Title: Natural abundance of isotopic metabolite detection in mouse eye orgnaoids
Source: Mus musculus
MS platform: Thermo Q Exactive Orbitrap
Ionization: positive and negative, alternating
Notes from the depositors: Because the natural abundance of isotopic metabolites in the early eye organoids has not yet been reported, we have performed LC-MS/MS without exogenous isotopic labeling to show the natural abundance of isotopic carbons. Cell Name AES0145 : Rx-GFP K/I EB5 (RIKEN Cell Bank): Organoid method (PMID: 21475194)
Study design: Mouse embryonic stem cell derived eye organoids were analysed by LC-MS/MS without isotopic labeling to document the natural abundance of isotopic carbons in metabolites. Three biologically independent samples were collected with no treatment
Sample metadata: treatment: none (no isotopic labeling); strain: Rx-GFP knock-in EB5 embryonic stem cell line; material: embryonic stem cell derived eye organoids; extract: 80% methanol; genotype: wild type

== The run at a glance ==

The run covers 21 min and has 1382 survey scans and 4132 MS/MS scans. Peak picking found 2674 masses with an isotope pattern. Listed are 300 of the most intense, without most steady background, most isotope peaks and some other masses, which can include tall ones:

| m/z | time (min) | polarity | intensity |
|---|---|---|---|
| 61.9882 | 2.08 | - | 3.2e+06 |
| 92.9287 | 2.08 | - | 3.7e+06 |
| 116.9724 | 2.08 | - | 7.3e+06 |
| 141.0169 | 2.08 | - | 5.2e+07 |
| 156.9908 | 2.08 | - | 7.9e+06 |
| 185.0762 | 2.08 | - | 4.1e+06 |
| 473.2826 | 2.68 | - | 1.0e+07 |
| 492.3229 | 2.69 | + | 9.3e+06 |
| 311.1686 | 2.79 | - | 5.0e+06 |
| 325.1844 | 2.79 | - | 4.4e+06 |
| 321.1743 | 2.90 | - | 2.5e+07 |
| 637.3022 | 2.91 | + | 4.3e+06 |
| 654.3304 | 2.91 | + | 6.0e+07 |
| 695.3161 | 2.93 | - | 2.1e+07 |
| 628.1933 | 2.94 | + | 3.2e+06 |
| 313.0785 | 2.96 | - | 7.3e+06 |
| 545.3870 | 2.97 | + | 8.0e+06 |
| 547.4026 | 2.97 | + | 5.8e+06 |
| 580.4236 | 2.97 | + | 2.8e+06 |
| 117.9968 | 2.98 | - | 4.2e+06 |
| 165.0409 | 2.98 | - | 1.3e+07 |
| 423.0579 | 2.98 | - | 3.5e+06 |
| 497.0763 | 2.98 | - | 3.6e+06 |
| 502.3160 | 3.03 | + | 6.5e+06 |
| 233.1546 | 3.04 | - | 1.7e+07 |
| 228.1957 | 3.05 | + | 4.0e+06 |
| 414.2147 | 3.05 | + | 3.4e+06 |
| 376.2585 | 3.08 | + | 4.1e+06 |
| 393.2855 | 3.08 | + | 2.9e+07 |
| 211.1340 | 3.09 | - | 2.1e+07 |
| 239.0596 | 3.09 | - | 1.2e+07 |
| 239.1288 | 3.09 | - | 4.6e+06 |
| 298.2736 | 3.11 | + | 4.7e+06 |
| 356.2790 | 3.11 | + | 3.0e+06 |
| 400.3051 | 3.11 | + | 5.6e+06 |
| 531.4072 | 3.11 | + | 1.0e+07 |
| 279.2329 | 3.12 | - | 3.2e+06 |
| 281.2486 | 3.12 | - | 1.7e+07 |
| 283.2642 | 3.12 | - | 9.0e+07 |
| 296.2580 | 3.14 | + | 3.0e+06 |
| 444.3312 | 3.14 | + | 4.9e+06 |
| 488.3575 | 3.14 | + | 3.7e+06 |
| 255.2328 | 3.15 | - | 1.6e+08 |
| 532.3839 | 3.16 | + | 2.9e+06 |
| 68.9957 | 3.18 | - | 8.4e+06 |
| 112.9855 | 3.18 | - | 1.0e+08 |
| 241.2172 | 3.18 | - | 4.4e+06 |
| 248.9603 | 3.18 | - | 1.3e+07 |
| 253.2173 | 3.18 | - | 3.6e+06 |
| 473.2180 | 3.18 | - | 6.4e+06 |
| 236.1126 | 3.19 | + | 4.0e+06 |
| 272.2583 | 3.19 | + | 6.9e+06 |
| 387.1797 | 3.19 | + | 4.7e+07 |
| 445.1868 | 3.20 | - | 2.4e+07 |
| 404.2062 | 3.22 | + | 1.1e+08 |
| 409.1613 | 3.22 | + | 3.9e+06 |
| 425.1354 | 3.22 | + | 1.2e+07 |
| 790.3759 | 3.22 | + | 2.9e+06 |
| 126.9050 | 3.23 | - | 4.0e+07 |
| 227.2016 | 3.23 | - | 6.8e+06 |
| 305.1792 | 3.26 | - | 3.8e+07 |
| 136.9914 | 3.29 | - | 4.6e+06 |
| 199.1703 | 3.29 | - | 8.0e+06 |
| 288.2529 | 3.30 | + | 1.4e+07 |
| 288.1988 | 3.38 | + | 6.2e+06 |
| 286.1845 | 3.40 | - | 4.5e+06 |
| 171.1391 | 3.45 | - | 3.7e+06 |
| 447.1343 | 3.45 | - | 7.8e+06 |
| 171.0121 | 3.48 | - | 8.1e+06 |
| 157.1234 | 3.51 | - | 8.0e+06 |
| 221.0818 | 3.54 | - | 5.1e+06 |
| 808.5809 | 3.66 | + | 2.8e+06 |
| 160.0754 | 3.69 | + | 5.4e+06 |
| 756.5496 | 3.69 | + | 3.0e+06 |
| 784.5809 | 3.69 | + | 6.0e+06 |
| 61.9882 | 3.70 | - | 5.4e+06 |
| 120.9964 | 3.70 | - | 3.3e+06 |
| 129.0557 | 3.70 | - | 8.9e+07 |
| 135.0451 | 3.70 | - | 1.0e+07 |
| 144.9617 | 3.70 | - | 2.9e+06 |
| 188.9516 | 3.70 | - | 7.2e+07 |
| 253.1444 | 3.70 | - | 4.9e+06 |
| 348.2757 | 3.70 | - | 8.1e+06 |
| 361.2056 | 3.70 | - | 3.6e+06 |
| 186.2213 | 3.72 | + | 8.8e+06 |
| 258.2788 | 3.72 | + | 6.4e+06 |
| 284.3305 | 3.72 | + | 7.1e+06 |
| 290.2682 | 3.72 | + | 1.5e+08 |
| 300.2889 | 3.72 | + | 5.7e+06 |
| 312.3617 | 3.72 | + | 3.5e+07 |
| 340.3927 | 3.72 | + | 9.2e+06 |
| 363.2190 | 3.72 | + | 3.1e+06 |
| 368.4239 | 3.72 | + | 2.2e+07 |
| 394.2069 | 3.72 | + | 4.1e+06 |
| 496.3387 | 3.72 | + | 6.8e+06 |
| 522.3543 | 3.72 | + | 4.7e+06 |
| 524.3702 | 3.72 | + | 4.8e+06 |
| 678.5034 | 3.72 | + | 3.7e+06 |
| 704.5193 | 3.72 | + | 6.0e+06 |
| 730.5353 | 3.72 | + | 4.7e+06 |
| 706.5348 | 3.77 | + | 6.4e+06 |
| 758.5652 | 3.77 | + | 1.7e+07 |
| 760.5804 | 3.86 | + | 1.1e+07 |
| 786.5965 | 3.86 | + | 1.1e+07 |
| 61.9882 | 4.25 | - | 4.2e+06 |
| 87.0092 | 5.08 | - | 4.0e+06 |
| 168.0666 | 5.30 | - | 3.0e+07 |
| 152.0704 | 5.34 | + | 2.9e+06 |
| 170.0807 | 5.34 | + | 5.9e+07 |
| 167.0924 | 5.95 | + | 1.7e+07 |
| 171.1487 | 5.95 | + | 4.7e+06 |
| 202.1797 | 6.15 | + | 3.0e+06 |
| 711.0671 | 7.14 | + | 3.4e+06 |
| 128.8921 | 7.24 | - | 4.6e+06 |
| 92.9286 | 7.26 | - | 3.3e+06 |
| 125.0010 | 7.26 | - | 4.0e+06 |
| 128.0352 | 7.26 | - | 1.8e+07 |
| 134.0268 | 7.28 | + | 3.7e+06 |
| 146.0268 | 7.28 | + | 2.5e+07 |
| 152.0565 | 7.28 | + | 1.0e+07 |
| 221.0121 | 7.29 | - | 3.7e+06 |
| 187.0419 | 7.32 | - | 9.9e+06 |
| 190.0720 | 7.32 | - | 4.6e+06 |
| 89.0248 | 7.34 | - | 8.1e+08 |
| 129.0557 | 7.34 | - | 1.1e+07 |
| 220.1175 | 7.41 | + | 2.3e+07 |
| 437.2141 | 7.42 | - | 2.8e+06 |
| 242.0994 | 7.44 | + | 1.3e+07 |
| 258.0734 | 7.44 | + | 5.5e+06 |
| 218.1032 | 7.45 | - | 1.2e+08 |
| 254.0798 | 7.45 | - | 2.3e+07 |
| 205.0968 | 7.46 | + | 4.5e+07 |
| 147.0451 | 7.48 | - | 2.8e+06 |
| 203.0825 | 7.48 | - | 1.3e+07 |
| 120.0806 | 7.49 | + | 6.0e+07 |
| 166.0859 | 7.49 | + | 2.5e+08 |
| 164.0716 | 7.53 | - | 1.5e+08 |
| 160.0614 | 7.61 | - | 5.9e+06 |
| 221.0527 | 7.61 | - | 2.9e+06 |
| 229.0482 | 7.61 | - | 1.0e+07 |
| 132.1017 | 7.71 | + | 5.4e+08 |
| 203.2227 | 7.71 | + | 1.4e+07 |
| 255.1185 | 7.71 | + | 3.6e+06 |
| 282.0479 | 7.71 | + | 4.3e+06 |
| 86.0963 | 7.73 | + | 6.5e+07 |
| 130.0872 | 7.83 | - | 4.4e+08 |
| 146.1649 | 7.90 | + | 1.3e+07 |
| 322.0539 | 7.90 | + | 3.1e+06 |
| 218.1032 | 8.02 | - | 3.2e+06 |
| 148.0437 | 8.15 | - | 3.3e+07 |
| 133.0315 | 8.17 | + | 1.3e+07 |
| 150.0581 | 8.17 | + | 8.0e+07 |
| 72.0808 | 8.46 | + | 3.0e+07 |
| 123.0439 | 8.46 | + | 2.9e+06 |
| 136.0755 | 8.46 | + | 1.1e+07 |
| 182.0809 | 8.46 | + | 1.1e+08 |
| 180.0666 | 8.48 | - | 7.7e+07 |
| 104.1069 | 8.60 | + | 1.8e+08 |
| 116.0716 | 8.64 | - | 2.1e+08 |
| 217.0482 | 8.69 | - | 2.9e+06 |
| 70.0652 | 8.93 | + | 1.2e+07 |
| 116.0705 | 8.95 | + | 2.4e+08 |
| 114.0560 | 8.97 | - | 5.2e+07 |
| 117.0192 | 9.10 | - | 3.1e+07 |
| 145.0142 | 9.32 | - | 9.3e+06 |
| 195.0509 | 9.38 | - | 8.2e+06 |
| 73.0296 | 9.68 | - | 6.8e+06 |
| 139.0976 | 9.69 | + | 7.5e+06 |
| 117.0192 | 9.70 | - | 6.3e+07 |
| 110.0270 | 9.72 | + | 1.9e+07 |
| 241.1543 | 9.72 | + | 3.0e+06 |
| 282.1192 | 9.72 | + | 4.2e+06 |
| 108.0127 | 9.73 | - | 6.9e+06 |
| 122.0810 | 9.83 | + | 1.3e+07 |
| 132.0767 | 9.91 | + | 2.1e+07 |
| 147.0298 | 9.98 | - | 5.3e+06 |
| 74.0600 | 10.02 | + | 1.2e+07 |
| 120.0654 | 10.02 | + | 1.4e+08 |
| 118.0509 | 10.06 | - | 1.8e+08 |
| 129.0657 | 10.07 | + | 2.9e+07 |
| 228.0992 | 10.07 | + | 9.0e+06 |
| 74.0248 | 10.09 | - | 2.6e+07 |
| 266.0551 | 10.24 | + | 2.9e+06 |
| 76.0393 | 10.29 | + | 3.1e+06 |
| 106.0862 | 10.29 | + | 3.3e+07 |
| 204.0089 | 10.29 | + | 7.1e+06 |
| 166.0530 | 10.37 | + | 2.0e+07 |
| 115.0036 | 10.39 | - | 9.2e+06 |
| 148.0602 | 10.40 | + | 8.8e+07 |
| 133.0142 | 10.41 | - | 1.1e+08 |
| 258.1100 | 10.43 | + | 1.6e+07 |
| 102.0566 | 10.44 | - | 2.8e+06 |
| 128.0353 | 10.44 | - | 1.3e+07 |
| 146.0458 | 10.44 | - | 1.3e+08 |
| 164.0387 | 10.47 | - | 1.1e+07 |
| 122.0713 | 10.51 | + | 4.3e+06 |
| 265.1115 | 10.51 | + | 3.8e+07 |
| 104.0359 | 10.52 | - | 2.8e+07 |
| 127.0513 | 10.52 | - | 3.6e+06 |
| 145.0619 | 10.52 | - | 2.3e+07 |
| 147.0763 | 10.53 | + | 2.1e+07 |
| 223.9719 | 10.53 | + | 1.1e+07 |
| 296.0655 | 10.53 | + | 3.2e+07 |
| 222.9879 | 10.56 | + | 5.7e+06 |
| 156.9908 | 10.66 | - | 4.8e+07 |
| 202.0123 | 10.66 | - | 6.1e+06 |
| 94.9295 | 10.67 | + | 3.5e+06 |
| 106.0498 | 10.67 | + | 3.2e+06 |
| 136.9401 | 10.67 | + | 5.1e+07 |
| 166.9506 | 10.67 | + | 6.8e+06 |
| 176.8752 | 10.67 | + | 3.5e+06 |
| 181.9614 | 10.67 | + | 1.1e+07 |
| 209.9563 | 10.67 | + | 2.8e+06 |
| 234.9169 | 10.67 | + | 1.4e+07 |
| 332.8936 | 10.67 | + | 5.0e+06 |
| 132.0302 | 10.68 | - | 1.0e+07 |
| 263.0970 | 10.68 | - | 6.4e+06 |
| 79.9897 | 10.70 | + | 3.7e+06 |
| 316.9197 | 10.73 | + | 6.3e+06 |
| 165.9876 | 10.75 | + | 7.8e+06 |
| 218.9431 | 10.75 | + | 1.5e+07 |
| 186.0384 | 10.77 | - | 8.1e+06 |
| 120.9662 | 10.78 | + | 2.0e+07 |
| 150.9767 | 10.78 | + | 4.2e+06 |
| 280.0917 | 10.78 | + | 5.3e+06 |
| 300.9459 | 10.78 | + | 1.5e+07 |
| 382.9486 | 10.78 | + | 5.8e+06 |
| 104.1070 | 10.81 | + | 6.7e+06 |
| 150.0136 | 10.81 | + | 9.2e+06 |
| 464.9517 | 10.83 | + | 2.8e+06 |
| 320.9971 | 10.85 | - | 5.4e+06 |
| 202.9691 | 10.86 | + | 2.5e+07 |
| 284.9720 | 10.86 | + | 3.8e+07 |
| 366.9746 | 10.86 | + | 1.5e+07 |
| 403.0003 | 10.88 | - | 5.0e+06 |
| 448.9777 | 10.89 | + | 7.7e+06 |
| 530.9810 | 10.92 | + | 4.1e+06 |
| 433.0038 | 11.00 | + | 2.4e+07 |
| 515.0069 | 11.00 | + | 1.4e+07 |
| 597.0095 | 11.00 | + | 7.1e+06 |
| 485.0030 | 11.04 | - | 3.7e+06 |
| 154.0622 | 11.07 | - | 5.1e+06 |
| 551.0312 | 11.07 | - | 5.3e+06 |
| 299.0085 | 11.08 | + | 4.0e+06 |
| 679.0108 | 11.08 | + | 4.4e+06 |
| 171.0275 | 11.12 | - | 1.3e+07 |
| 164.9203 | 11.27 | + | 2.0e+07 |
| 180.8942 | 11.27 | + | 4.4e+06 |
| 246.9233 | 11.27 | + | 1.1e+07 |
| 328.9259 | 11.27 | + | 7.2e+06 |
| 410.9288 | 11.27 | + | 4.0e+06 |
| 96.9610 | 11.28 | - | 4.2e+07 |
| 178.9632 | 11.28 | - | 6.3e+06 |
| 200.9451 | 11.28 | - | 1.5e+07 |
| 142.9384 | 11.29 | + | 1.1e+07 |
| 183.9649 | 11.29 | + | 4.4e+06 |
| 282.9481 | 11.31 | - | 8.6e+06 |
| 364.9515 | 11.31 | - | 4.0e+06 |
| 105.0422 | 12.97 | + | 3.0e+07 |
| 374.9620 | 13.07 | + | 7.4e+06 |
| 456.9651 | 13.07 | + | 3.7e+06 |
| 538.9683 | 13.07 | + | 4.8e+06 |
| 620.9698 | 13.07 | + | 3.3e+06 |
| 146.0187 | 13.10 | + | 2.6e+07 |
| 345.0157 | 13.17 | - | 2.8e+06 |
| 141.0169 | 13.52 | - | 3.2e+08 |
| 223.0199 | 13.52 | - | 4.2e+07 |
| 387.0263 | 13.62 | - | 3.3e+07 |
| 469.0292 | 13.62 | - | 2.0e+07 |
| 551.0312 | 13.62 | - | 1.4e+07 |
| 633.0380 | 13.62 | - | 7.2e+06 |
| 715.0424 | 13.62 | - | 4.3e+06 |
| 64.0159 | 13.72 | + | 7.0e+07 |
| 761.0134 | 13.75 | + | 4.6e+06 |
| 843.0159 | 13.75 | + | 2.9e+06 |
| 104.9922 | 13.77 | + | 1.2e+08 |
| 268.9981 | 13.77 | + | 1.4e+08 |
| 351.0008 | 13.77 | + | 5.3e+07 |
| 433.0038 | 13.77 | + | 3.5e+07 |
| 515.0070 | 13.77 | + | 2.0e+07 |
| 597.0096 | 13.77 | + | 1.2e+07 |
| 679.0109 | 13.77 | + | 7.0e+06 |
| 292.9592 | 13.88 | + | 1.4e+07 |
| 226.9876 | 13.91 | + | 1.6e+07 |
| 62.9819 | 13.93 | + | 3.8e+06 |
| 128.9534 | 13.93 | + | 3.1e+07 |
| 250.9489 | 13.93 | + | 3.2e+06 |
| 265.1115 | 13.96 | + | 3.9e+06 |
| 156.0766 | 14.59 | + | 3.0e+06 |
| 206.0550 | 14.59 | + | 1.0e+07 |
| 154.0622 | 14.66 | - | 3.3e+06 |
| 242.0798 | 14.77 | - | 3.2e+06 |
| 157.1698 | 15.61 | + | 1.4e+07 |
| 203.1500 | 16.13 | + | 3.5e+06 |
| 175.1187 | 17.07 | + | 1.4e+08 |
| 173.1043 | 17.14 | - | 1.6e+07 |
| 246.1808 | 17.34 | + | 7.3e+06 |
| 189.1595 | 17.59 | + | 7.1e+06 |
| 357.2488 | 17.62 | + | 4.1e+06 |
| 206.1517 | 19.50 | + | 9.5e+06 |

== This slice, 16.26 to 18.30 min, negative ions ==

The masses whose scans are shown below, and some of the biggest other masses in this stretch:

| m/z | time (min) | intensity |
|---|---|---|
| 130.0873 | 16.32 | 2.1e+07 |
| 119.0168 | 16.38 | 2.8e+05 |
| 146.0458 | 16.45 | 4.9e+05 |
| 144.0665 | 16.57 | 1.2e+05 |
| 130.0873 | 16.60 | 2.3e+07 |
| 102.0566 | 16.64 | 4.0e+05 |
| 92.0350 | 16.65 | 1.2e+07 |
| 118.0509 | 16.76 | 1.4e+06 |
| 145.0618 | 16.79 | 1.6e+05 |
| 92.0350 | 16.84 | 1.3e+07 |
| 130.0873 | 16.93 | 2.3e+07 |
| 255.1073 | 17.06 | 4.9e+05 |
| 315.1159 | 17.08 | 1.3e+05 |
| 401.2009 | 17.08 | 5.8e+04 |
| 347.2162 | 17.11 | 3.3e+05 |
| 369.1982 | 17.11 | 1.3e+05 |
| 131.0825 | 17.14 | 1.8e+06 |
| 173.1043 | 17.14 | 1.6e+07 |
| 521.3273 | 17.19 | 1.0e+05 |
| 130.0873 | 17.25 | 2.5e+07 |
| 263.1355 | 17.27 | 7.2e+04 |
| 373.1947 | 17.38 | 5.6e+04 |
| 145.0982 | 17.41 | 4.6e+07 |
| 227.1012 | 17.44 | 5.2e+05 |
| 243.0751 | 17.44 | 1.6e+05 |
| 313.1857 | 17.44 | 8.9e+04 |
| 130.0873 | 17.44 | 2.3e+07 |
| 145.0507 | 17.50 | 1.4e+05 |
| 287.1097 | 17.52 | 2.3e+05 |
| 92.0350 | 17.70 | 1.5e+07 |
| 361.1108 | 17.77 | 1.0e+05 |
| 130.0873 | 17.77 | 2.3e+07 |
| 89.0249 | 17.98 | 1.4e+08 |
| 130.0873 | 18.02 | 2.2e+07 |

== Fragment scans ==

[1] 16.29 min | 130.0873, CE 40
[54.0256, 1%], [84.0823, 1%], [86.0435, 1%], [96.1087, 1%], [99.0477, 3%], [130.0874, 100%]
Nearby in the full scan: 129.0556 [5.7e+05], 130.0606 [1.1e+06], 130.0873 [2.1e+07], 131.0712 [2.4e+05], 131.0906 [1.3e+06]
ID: Composition C6H12NO2-; not identified further.

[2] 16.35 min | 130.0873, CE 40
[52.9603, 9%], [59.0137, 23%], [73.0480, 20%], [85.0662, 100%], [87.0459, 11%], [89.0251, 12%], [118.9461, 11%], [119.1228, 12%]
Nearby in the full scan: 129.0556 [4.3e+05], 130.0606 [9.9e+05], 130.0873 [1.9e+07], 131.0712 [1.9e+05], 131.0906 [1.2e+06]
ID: Composition C6H12NO2-; not identified further. A better scan would help confirm this. (p = 0.98).
Peak formulas, by exact mass: 59.0137 C2H3O2- (C4H9N lost); 85.0662 C5H9O- (CH3NO lost); 87.0459 C4H7O2- (C2H5N lost)

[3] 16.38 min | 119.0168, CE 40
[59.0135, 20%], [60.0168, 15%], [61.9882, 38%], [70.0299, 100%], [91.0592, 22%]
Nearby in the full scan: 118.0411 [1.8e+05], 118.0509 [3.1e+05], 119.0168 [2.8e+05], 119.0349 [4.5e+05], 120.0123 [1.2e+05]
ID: Tentative composition C4H7O2S-. The call may need more than this one scan. Some main peaks are unassigned, so the spectrum may be mixed. The spectrum may be mixed.

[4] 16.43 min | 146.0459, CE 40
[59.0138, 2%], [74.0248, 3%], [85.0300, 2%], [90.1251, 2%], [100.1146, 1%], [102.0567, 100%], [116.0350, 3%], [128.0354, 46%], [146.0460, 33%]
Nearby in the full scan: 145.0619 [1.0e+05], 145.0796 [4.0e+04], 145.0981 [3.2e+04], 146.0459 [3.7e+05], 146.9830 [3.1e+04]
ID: Likely glutamic acid, NC(CCC(=O)O)C(=O)O or a close isomer (C5H9NO4, [M-H]-). (p = 0.85).
Peak formulas, by exact mass: 102.0567 C4H8NO2- (CO2 lost); 128.0354 C5H6NO3- (H2O lost); 146.0460 C5H8NO4- (precursor)
Chance of each structure for C5H9NO4 [M-H]-: glutamic acid, NC(CCC(=O)O)C(=O)O, p=0.48; not listed, p=0.52

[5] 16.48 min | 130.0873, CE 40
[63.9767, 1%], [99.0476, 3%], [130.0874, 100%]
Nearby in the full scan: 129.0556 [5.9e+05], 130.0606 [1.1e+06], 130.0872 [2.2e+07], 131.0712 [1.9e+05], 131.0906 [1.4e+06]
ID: Composition C6H12NO2-; not identified further. A better scan would help confirm this.

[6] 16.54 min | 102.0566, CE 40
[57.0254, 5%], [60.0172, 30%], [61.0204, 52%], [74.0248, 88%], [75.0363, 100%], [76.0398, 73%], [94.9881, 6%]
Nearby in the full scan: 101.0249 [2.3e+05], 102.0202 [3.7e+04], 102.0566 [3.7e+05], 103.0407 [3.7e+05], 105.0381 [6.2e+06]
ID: Losses from the precursor: C2H4 to 74.0248. Fragments with one fitting formula: 74.0248 C2H4NO2-. Often a marker: 74.0248 (glycinate); isomers are possible. Formula: undetermined. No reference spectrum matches.

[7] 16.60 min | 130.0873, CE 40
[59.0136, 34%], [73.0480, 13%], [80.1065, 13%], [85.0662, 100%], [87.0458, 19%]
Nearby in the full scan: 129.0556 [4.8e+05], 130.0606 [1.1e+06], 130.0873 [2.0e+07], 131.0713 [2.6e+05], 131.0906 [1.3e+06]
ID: Composition C6H12NO2-; not identified further. (p = 1.00).
Peak formulas, by exact mass: 59.0136 C2H3O2- (C4H9N lost); 85.0662 C5H9O- (CH3NO lost); 87.0458 C4H7O2- (C2H5N lost)

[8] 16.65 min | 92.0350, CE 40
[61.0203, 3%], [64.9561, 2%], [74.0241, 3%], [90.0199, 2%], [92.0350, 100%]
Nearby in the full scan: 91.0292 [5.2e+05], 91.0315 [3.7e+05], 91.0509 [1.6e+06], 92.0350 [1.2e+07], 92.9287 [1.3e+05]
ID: Tentative composition C2H6NO3-. A better scan would help confirm this.

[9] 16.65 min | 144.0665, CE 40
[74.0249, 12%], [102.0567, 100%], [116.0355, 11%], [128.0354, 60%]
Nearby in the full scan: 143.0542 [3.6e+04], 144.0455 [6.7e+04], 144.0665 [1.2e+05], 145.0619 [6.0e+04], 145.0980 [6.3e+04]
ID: Likely formula C6H11NO3 ([M-H]-, ion C6H10NO3-). (p = 0.98). Likely class: Carboxylic acids and derivatives.
Peak formulas, by exact mass: 74.0249 C2H4NO2- (C4H6O lost); 102.0567 C4H8NO2- (C2H2O lost); 116.0355 C4H6NO3- (C2H4 lost); 128.0354 C5H6NO3- (CH4 lost)
Chance of each structure for C6H11NO3 [M-H]-: 2-acetamidobutanoic acid, CCC(NC(C)=O)C(=O)O, p=0.08; 2-amino-5-hydroxyhex-5-enoic acid, C=C(O)CCC(N)C(=O)O, p=0.06; 4-acetamidobutanoate, CC(=O)NCCCC(=O)O, p=0.03; not listed, p=0.83

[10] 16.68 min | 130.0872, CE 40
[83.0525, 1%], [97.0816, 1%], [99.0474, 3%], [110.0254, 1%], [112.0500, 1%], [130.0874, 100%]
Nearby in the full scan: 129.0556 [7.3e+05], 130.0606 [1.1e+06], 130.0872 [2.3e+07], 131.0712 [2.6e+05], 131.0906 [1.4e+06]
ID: Composition C6H12NO2-; not identified further.

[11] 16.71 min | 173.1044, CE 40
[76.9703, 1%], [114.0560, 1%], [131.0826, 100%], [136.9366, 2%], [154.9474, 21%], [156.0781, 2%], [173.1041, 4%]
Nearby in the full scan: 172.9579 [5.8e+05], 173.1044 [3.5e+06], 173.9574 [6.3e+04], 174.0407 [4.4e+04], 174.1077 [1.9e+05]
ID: C6H14N4O2, seen as [M-H]-; assigned to Arginine, NC(N)=NCCCC(N)C(=O)O. (p = 0.91). Likely class: Carboxylic acids and derivatives.
Peak formulas, by exact mass: 131.0826 C5H11N2O2- (CH2N2 lost); 173.1041 C6H13N4O2- (precursor)
Chance of each structure for C6H14N4O2 [M-H]-: Arginine, NC(N)=NCCCC(N)C(=O)O, p=0.91; not listed, p=0.09

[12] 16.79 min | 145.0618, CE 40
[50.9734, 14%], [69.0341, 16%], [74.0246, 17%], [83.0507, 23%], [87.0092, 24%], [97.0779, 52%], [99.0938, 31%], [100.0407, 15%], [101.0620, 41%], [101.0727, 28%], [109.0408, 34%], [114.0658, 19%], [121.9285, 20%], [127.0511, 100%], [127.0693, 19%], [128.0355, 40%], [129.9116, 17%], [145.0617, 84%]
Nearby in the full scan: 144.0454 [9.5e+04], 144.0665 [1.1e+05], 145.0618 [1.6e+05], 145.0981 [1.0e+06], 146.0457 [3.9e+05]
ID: Likely formula C5H10N2O3 ([M-H]-, ion C5H9N2O3-). (p = 0.92).
Peak formulas, by exact mass: 69.0341 C4H5O- (CH4N2O2 lost); 74.0246 C2H4NO2- (C3H5NO lost); 87.0092 C3H3O3- (C2H6N2 lost); 100.0407 C4H6NO2- (CH3NO lost); 101.0727 C4H9N2O- (CO2 lost); 109.0408 C5H5N2O- (2 H2O lost); 127.0511 C5H7N2O2- (H2O lost); 128.0355 C5H6NO3- (NH3 lost); 145.0617 C5H9N2O3- (precursor)
Chance of each structure for C5H10N2O3 [M-H]-: Glutamine, NC(=O)CCC(N)C(=O)O, p=0.23; Ala-gly, CC(N)C(=O)NCC(=O)O, p=0.09; not listed, p=0.68

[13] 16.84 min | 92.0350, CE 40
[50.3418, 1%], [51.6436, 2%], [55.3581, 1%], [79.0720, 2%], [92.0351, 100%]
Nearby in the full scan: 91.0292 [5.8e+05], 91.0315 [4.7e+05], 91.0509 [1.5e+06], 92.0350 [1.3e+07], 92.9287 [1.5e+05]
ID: Tentative composition C2H6NO3-. A better scan would help confirm this.

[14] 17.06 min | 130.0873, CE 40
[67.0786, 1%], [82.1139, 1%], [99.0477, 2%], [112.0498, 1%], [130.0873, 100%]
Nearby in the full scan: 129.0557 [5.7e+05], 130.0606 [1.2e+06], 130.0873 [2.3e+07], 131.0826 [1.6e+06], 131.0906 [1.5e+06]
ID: Composition C6H12NO2-; not identified further.

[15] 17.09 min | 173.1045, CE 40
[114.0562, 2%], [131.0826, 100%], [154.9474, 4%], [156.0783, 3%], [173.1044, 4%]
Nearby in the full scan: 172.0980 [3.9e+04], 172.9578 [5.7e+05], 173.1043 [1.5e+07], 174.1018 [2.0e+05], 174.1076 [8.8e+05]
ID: C6H14N4O2, seen as [M-H]-; assigned to Arginine, NC(N)=NCCCC(N)C(=O)O. (p = 0.92).
Peak formulas, by exact mass: 131.0826 C5H11N2O2- (CH2N2 lost); 173.1044 C6H13N4O2- (precursor)
Chance of each structure for C6H14N4O2 [M-H]-: Arginine, NC(N)=NCCCC(N)C(=O)O, p=0.92; not listed, p=0.08

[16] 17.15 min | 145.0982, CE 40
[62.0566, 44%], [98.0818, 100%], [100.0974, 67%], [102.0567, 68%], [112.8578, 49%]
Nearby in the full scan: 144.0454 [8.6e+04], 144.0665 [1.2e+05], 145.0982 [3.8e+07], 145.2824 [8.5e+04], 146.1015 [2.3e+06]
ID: Tentative composition C6H13N2O2-. Some main peaks are unassigned, so the spectrum may be mixed.

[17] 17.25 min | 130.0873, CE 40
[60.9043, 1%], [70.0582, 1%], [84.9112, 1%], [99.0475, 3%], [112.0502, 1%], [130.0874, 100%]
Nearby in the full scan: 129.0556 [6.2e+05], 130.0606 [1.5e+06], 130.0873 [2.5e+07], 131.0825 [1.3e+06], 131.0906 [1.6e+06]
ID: Composition C6H12NO2-; not identified further.

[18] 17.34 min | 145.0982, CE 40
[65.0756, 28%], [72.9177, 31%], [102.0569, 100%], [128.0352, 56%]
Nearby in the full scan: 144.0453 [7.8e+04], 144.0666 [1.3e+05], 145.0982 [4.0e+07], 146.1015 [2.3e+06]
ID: Composition C6H13N2O2-; not identified further. Some main peaks are unassigned, so the spectrum may be mixed.

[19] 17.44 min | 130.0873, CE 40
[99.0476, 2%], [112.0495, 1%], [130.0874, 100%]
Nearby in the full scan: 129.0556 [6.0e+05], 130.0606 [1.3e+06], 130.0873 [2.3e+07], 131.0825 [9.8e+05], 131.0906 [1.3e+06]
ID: Tentative composition C6H12NO2-.

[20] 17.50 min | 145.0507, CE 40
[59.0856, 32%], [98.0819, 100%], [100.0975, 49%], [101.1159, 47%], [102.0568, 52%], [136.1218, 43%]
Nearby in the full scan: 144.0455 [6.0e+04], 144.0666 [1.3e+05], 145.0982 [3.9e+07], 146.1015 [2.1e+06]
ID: Tentative composition C6H9O4-. Some main peaks are unassigned, so the spectrum may be mixed. The spectrum may be mixed.

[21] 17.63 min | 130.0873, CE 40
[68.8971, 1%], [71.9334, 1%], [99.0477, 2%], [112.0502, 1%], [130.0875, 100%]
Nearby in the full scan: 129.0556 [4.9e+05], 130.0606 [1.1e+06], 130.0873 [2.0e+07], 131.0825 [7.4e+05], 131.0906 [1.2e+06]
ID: Composition C6H12NO2-; not identified further.

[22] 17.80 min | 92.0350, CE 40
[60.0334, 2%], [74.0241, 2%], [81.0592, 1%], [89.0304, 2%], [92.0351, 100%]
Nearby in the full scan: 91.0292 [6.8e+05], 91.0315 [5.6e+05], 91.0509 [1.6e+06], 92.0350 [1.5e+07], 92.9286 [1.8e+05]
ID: Tentative composition C2H6NO3-. This ion alone may not settle the call.

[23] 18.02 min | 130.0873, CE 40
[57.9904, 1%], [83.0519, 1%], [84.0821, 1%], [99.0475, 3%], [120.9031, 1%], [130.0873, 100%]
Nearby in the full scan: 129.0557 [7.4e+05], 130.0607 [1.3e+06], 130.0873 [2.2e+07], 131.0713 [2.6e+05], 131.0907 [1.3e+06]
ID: Composition C6H12NO2-; not identified further.

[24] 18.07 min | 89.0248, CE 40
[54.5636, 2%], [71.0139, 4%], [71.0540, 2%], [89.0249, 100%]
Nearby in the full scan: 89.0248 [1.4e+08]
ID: Likely formula C3H6O3 ([M-H]-, ion C3H5O3-). (p = 0.75).
Peak formulas, by exact mass: 71.0139 C3H3O2- (H2O lost); 89.0249 C3H5O3- (precursor)
Chance of each structure for C3H6O3 [M-H]-: Glyceraldehyde, O=CC(O)CO, p=0.06; Lactic acid, CC(O)C(=O)O, p=0.05; not listed, p=0.89

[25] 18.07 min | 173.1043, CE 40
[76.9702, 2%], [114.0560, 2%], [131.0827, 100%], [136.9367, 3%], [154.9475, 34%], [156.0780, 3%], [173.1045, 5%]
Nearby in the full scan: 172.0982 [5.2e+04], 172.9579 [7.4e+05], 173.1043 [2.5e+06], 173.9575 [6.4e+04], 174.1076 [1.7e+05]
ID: Likely Arginine, NC(N)=NCCCC(N)C(=O)O (C6H14N4O2, [M-H]-). (p = 0.90).
Peak formulas, by exact mass: 131.0827 C5H11N2O2- (CH2N2 lost); 173.1045 C6H13N4O2- (precursor)
Chance of each structure for C6H14N4O2 [M-H]-: Arginine, NC(N)=NCCCC(N)C(=O)O, p=0.90; not listed, p=0.10

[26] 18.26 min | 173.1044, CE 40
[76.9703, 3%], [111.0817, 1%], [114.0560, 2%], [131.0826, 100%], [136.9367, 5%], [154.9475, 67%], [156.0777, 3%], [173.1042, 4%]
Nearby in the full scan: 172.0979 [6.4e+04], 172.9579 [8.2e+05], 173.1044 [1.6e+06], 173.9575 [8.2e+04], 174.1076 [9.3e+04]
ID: Likely Arginine, NC(N)=NCCCC(N)C(=O)O (C6H14N4O2, [M-H]-). (p = 0.79).
Peak formulas, by exact mass: 131.0826 C5H11N2O2- (CH2N2 lost); 173.1042 C6H13N4O2- (precursor)
Chance of each structure for C6H14N4O2 [M-H]-: Arginine, NC(N)=NCCCC(N)C(=O)O, p=0.79; not listed, p=0.21

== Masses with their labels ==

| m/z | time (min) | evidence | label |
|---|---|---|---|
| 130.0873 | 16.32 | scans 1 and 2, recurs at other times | probably C6H12NO2- (perhaps background, or a peak's tail) |
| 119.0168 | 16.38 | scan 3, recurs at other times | tentatively C4H7O2S- (the spectrum may be mixed) (perhaps background, or a peak's tail) |
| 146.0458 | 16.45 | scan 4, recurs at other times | likely glutamic acid or an isomer, C5H9NO4 [M-H]- (perhaps background, or a peak's tail) |
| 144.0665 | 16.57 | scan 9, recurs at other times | probably C6H11NO3 [M-H]- (perhaps background, or a peak's tail) |
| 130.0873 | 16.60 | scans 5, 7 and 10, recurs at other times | probably C6H12NO2- (perhaps background, or a peak's tail) |
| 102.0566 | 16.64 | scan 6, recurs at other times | unknown (perhaps background, or a peak's tail) |
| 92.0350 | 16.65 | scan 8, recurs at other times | tentatively C2H6NO3- (perhaps background, or a peak's tail) |
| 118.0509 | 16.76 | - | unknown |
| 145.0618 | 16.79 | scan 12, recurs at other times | probably C5H10N2O3 [M-H]- (perhaps background, or a peak's tail) |
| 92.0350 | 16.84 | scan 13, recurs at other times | tentatively C2H6NO3- (perhaps background, or a peak's tail) |
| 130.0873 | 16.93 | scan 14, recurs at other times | probably C6H12NO2- (perhaps background, or a peak's tail) |
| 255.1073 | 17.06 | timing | probably [M-H+CH3COONa]- of the molecule that gives 173.1043 (Arginine) |
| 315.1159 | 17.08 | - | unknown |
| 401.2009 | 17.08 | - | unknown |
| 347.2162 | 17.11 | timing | probably [2M-H]- of the molecule that gives 173.1043 (Arginine) |
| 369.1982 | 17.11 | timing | probably [2M+Na-2H]- of the molecule that gives 173.1043 (Arginine) |
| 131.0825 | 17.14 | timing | probably an in-source fragment of the molecule that gives 173.1043 (Arginine) |
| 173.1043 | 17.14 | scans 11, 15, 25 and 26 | Arginine, C6H14N4O2 [M-H]- |
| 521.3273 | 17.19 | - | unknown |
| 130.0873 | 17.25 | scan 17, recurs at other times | probably C6H12NO2- (perhaps background, or a peak's tail) |
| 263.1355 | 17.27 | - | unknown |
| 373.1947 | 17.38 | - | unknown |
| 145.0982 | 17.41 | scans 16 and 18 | tentatively C6H13N2O2- (the spectrum may be mixed), which with 227.1012 and 313.1857 fits [M-H]- of C6H14N2O2 |
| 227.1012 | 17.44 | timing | probably [M-H+CH3COONa]- of the molecule that gives 145.0982 (tentatively C6H14N2O2) |
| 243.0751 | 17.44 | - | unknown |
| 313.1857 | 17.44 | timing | probably [2M+Na-2H]- of the molecule that gives 145.0982 (tentatively C6H14N2O2) |
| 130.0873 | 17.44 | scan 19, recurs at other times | tentatively C6H12NO2- (perhaps background, or a peak's tail) |
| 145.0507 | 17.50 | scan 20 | tentatively C6H9O4- (the spectrum may be mixed) |
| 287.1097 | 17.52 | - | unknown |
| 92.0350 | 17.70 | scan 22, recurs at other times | tentatively C2H6NO3- (perhaps background, or a peak's tail) |
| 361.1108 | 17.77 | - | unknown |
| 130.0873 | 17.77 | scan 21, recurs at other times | probably C6H12NO2- (perhaps background, or a peak's tail) |
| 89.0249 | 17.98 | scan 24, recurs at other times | probably C3H6O3 [M-H]- (perhaps background, or a peak's tail) |
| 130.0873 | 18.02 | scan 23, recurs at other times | probably C6H12NO2- (perhaps background, or a peak's tail) |

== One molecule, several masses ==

- At 17.14 min, 5 masses probably come from one molecule, Arginine (C6H14N4O2): 173.1043 [M-H]-, 255.1073 [M-H+CH3COONa]-, 347.2162 [2M-H]-, 369.1982 [2M+Na-2H]- and 131.0825 fragment.
- At 17.41 min, 3 masses probably come from one molecule, C6H14N2O2: 145.0982 [M-H]-, 227.1012 [M-H+CH3COONa]- and 313.1857 [2M+Na-2H]-.